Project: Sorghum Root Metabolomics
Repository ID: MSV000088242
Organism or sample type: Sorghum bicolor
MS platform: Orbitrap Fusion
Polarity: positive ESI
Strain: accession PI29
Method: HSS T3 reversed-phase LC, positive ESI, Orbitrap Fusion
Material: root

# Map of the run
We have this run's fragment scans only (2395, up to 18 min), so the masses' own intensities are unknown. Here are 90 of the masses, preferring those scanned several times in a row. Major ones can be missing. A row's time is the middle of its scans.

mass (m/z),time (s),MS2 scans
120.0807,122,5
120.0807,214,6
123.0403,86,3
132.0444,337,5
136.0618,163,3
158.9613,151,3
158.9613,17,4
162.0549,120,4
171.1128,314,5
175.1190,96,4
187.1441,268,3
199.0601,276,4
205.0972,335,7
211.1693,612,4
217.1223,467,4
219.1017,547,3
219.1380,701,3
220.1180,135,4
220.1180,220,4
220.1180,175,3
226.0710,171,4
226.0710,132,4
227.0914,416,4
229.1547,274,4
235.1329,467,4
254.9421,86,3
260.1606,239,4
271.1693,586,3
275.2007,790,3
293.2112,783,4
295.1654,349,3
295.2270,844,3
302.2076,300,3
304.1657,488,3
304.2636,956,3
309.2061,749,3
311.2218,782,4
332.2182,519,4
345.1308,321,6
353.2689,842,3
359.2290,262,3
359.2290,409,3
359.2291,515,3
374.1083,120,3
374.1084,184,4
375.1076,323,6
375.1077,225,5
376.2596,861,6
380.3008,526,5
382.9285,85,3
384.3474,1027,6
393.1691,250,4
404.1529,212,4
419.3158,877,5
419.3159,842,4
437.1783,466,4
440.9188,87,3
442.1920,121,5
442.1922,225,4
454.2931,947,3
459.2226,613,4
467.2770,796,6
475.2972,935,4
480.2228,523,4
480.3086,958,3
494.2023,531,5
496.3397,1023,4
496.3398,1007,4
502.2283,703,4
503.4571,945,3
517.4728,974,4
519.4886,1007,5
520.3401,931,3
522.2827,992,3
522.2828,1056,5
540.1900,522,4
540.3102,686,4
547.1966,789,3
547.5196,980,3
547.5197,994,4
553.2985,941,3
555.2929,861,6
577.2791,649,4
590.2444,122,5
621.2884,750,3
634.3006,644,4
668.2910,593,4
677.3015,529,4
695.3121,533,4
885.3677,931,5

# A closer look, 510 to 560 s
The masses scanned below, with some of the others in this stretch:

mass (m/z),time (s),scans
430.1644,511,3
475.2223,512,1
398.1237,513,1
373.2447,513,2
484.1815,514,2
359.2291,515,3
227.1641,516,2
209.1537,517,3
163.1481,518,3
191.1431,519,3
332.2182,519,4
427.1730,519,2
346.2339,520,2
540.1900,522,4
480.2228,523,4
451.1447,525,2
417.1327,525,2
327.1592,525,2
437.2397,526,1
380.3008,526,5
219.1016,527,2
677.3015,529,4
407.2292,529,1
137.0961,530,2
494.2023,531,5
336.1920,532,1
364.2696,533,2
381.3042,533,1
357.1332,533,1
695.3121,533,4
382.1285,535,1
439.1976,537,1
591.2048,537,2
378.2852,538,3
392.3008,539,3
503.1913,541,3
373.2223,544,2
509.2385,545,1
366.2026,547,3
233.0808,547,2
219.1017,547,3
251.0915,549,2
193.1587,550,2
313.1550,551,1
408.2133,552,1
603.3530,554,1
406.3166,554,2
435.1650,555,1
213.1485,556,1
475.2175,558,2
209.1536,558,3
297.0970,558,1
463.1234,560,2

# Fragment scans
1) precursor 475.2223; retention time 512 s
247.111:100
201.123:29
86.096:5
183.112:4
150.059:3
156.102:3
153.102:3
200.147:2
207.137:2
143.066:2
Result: Ion formula C20H35N4O7S+; adduct and structure open. Confidence 0.99. Likely class: Polypeptides.
Peak assignments: 86.096 C5H12N+; 183.112 C9H15N2O2+; 201.123 C9H17N2O3+

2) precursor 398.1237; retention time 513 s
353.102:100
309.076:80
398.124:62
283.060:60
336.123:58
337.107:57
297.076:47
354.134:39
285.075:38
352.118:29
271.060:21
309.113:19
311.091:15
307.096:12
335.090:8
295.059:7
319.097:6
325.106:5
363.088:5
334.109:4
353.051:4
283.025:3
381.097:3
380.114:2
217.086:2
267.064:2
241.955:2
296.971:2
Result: Ion formula C21H20NO7+; adduct and structure open. Confidence 0.99.
Peak assignments: 271.060 C15H11O5+; 283.060 C16H11O5+; 285.075 C16H13O5+; 295.059 C17H11O5+; 297.076 C17H13O5+; 307.096 C19H15O4+ loss of C2H5NO3; 309.076 C18H13O5+ loss of C3H7NO2; 311.091 C18H15O5+ loss of C3H5NO2; 325.106 C19H17O5+ loss of C2H3NO2; 335.090 C20H15O5+ loss of CH5NO2; 353.102 C20H17O6+ loss of CH3NO; 398.124 C21H20NO7+ (precursor)

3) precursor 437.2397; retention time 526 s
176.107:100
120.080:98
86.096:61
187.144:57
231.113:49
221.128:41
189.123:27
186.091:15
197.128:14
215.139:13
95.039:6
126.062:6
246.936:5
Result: C21H33N4O6+; most likely C21H32N4O6 as [M+H]+. No structure assigned. Confidence 0.98. Likely class: Polypeptides.
Peak assignments: 86.096 C5H12N+; 120.080 C8H10N+; 176.107 C11H14NO+; 186.091 C12H12NO+; 187.144 C9H19N2O2+; 189.123 C8H17N2O3+; 197.128 C10H17N2O2+; 215.139 C10H19N2O3+; 221.128 C12H17N2O2+; 231.113 C13H15N2O2+

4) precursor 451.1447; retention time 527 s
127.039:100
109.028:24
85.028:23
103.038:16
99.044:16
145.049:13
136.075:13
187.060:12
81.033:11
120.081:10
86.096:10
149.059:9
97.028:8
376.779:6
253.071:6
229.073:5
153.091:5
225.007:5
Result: Precursor loses C12H20O10 to 127.039. Small ions: 145.049 C6H9O4+, 136.075 C8H10NO+, 127.039 C6H7O3+, 120.081 C8H10N+, 109.028 C6H5O2+, 103.038 C4H7O3+, 99.044 C5H7O2+, 97.028 C5H5O2+, 86.096 C5H12N+, 85.028 C4H5O2+, 81.033 C5H5O+. Formula: undetermined. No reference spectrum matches.

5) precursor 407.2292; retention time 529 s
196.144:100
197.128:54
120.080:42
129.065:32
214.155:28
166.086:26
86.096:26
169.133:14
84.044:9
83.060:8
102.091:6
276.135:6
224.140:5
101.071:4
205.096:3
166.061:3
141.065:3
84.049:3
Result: Tentatively Gln-Leu-Phe, CC(C)CC(NC(=O)C(N)CCC(N)=O)C(=O)NC(Cc1ccccc1)C(=O)O or a related isomer (C20H30N4O5, [M+H]+). Confidence 0.52. Likely class: Polypeptides.
Peak assignments: 83.060 C4H7N2+; 84.044 C4H6NO+; 86.096 C5H12N+; 101.071 C4H9N2O+; 102.091 C5H12NO+; 120.080 C8H10N+; 129.065 C5H9N2O2+; 166.086 C9H12NO2+; 169.133 C9H17N2O+; 196.144 C10H18N3O+; 197.128 C10H17N2O2+; 214.155 C10H20N3O2+
Candidates for C20H30N4O5 [M+H]+, with the chance of each: Gln-Leu-Phe, CC(C)CC(NC(=O)C(N)CCC(N)=O)C(=O)NC(Cc1ccccc1)C(=O)O (0.43); Gln-Ile-Phe, CCC(C)C(NC(=O)C(N)CCC(N)=O)C(=O)NC(Cc1ccccc1)C(=O)O (0.12); something else (0.45)

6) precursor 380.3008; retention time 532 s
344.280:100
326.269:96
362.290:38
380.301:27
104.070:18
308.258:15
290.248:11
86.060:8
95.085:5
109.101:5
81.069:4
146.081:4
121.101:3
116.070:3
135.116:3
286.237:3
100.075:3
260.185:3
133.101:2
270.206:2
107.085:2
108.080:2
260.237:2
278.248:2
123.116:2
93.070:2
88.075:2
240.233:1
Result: C19H42NO6+; most likely C19H41NO6 as [M+H]+. No structure assigned. Confidence 0.86.
Peak assignments: 86.060 C4H8NO+; 95.085 C7H11+; 104.070 C4H10NO2+; 109.101 C8H13+; 290.248 C19H32NO+; 308.258 C19H34NO2+; 326.269 C19H36NO3+ loss of 3 H2O; 344.280 C19H38NO4+ loss of 2 H2O; 362.290 C19H40NO5+ loss of H2O; 380.301 C19H42NO6+ (precursor)

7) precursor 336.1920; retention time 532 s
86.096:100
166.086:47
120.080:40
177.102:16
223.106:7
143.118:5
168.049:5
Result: Tentatively Ile-Gly-Phe, CCC(C)C(N)C(=O)NCC(=O)NC(Cc1ccccc1)C(=O)O or a related isomer (C17H25N3O4, [M+H]+). Confidence 0.59. Likely class: Polypeptides.
Peak assignments: 86.096 C5H12N+; 120.080 C8H10N+; 143.118 C7H15N2O+; 166.086 C9H12NO2+; 177.102 C10H13N2O+

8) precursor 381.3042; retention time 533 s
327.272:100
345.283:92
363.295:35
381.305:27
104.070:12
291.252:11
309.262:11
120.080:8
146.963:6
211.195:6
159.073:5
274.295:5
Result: Tentative composition C19H42NO6+. What was isolated is the M+1 isotope of that ion.

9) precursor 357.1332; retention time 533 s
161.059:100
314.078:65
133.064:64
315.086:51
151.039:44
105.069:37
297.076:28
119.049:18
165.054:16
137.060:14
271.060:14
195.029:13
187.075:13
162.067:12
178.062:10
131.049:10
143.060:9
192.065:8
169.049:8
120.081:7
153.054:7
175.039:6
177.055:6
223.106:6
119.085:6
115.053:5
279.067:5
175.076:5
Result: Ion formula C20H21O6+; adduct and structure open. Confidence 0.99.
Peak assignments: 105.069 C8H9+; 115.053 C9H7+; 119.049 C8H7O+; 119.085 C9H11+; 131.049 C9H7O+; 133.064 C9H9O+; 137.060 C8H9O2+; 151.039 C8H7O3+; 153.054 C8H9O3+; 161.059 C10H9O2+; 162.067 C10H10O2+•; 165.054 C9H9O3+; 169.049 C8H9O4+; 175.039 C10H7O3+; 178.062 C10H10O3+•; 187.075 C12H11O2+; 195.029 C9H7O5+; 271.060 C15H11O5+ loss of C5H10O; 297.076 C17H13O5+ loss of C3H8O; 314.078 C17H14O6+•

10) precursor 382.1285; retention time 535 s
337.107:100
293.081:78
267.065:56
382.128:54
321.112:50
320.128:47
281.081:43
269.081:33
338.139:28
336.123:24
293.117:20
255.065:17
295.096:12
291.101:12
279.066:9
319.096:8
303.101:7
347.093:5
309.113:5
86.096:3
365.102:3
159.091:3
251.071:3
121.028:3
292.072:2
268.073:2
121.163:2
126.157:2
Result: Ion formula C21H20NO6+; adduct and structure open. Confidence 0.99.
Peak assignments: 255.065 C15H11O4+; 267.065 C16H11O4+; 269.081 C16H13O4+; 281.081 C17H13O4+; 291.101 C19H15O3+ loss of C2H5NO3; 293.081 C18H13O4+ loss of C3H7NO2; 293.117 C19H17O3+ loss of C2H3NO3; 295.096 C18H15O4+ loss of C3H5NO2; 303.101 C20H15O3+ loss of CH5NO3; 319.096 C20H15O4+ loss of CH5NO2; 320.128 C20H18NO3+ loss of CH2O3; 321.112 C20H17O4+ loss of CH3NO2; 337.107 C20H17O5+ loss of CH3NO; 382.128 C21H20NO6+ (precursor)

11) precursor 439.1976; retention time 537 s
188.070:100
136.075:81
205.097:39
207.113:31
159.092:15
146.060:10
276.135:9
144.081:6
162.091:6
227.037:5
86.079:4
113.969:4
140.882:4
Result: C23H27N4O5+; most likely C23H26N4O5 as [M+H]+. No structure assigned. Confidence 0.97. Likely class: Polypeptides.
Peak assignments: 136.075 C8H10NO+; 144.081 C10H10N+; 146.060 C9H8NO+; 159.092 C10H11N2+; 162.091 C10H12NO+; 188.070 C11H10NO2+; 205.097 C11H13N2O2+; 207.113 C11H15N2O2+
Candidates for C23H26N4O5 [M+H]+, with the chance of each: CC(N)C(=O)NC(Cc1ccc(O)cc1)C(=O)NC(Cc1c[nH]c2ccccc12)C(=O)O (0.44); something else (0.56)

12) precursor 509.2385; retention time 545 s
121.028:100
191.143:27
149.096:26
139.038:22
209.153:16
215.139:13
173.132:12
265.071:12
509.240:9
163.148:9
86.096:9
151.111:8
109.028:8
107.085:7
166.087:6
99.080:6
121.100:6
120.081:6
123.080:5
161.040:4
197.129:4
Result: Ion formula C26H37O10+; adduct and structure open. Confidence 0.94.
Peak assignments: 99.080 C6H11O+; 107.085 C8H11+; 109.028 C6H5O2+; 121.028 C7H5O2+; 121.100 C9H13+; 123.080 C8H11O+; 139.038 C7H7O3+; 149.096 C10H13O+; 151.111 C10H15O+; 163.148 C12H19+; 173.132 C13H17+; 191.143 C13H19O+; 209.153 C13H21O2+; 265.071 C13H13O6+; 509.240 C26H37O10+ (precursor)

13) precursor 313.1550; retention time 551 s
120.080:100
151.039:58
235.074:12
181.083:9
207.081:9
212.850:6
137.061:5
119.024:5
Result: C18H21N2O3+; most likely C18H20N2O3 as [M+H]+. No structure assigned. Confidence 0.86.
Peak assignments: 120.080 C8H10N+; 151.039 C8H7O3+; 207.081 C15H11O+; 235.074 C16H11O2+
Candidates for C18H20N2O3 [M+H]+, with the chance of each: Phe-Phe, NC(Cc1ccccc1)C(=O)NC(Cc1ccccc1)C(=O)O (0.47); something else (0.53)

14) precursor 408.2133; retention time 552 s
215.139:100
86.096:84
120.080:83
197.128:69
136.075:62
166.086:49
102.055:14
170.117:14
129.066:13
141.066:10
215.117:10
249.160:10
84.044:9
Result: Tentatively Glu-Ile-Phe, CCC(C)C(NC(=O)C(N)CCC(=O)O)C(=O)NC(Cc1ccccc1)C(=O)O or a related isomer (C20H29N3O6, [M+H]+). Confidence 0.53. Likely class: Polypeptides.
Peak assignments: 84.044 C4H6NO+; 86.096 C5H12N+; 102.055 C4H8NO2+; 120.080 C8H10N+; 129.066 C5H9N2O2+; 136.075 C8H10NO+; 141.066 C6H9N2O2+; 166.086 C9H12NO2+; 170.117 C9H16NO2+; 197.128 C10H17N2O2+; 215.117 C13H15N2O+; 215.139 C10H19N2O3+

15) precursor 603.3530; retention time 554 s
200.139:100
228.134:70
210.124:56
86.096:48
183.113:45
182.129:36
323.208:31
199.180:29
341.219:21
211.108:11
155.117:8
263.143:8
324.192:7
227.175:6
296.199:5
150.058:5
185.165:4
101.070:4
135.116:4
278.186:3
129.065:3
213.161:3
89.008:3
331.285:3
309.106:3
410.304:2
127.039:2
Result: C27H51N6O7S+; most likely C27H50N6O7S as [M+H]+. No structure assigned. Confidence 0.74.
Peak assignments: 86.096 C5H12N+; 150.058 C5H12NO2S+; 155.117 C8H15N2O+; 182.129 C9H16N3O+; 183.113 C9H15N2O2+; 199.180 C11H23N2O+; 200.139 C9H18N3O2+; 210.124 C10H16N3O2+; 211.108 C10H15N2O3+; 227.175 C12H23N2O2+; 228.134 C10H18N3O3+; 263.143 C19H19O+; 323.208 C18H29NO4+•; 324.192 C16H26N3O4+; 341.219 C18H31NO5+•
Candidates for C27H50N6O7S [M+H]+, with the chance of each: CCC(C)C(N)C(=O)NC(CC(C)C)C(=O)NC(CC(N)=O)C(=O)NC(C(=O)NC(CCSC)C(=O)O)C(C)CC (in silico) (0.11); something else (0.89)

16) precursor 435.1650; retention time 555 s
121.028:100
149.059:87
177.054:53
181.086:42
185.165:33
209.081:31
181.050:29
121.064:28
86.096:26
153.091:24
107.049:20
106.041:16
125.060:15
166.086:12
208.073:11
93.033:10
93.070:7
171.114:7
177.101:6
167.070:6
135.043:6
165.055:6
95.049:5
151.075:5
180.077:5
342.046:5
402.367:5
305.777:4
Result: Small ions: 167.070 C9H11O3+, 166.086 C9H12NO2+, 153.091 C9H13O2+, 151.075 C9H11O2+, 125.060 C7H9O2+, 121.064 C8H9O+, 107.049 C7H7O+, 95.049 C6H7O+, 93.070 C7H9+, 93.033 C6H5O+, 86.096 C5H12N+. Formula: undetermined. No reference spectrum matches.

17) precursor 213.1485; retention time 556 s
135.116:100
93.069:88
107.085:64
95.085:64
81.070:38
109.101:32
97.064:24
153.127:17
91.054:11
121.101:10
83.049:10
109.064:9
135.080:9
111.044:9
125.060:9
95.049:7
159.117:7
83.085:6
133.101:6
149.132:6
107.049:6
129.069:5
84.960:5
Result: C12H21O3+; most likely C12H20O3 as [M+H]+. No structure assigned. Confidence 0.94.
Peak assignments: 81.070 C6H9+; 83.049 C5H7O+; 83.085 C6H11+; 91.054 C7H7+; 93.069 C7H9+; 95.049 C6H7O+; 95.085 C7H11+; 97.064 C6H9O+; 107.049 C7H7O+; 107.085 C8H11+; 109.064 C7H9O+; 109.101 C8H13+; 111.044 C6H7O2+; 121.101 C9H13+ loss of C3H8O3; 125.060 C7H9O2+ loss of C5H12O; 129.069 C10H9+; 133.101 C10H13+; 135.080 C9H11O+; 135.116 C10H15+ loss of C2H6O3; 149.132 C11H17+ loss of CH2O2 + H2O; 153.127 C10H17O+ loss of C2H4O2; 159.117 C12H15+ loss of 3 H2O

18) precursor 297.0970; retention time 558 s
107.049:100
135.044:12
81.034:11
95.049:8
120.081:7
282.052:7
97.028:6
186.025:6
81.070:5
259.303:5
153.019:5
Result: Ion formula C14H17O7+; adduct and structure open. Confidence 1.00.
Peak assignments: 81.034 C5H5O+; 81.070 C6H9+; 95.049 C6H7O+; 97.028 C5H5O2+; 107.049 C7H7O+; 135.044 C8H7O2+

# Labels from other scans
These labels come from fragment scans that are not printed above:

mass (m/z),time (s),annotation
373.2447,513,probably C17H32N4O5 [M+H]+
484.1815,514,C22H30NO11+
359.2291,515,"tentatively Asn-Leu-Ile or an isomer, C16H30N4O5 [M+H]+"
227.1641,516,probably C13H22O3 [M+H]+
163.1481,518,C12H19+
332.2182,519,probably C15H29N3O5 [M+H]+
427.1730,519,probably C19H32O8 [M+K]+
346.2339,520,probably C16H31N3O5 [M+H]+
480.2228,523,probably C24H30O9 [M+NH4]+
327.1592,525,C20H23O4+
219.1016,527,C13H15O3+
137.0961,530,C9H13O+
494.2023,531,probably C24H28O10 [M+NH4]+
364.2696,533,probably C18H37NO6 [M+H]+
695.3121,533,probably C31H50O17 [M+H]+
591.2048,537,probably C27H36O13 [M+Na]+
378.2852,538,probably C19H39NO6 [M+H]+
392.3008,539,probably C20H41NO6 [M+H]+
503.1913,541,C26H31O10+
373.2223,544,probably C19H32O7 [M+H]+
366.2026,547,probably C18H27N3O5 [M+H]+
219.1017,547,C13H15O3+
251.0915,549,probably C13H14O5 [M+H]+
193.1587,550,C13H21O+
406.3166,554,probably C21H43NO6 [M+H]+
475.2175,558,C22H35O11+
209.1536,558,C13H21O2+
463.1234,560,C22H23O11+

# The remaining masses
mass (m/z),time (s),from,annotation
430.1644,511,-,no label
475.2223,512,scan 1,C20H35N4O7S+
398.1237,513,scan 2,C21H20NO7+
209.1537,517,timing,probably [M+H-H2O]+ of the molecule that gives 227.1641 (C13H22O3)
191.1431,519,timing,probably [M+H-2H2O]+ of the molecule that gives 227.1641 (C13H22O3)
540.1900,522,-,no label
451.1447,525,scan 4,no label
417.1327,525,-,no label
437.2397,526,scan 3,probably C21H32N4O6 [M+H]+
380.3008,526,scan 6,probably C19H41NO6 [M+H]+
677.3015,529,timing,probably [M+H-H2O]+ of the molecule that gives 695.3121 (C31H50O17)
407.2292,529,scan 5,"tentatively Gln-Leu-Phe or an isomer, C20H30N4O5 [M+H]+"
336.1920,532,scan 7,"tentatively Ile-Gly-Phe or an isomer, C17H25N3O4 [M+H]+"
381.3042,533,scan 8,perhaps an isotope peak of C19H42NO6+
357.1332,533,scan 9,C20H21O6+
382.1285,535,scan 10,C21H20NO6+
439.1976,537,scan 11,probably C23H26N4O5 [M+H]+
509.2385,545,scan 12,C26H37O10+
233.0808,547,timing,probably [M+H-H2O]+ of the molecule that gives 251.0915 (C13H14O5)
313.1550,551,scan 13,probably C18H20N2O3 [M+H]+
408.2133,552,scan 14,"tentatively Glu-Ile-Phe or an isomer, C20H29N3O6 [M+H]+"
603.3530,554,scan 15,probably C27H50N6O7S [M+H]+
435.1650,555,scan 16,no label
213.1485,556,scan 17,probably C12H20O3 [M+H]+
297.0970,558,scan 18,C14H17O7+

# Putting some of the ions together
- At 516 s, 3 masses probably come from one molecule, C13H22O3: 227.1641 [M+H]+, 209.1537 [M+H-H2O]+ and 191.1431 [M+H-2H2O]+.
- At 533 s, 2 masses probably come from one molecule, C31H50O17: 695.3121 [M+H]+ and 677.3015 [M+H-H2O]+.
- At 549 s, 2 masses probably come from one molecule, C13H14O5: 251.0915 [M+H]+ and 233.0808 [M+H-H2O]+.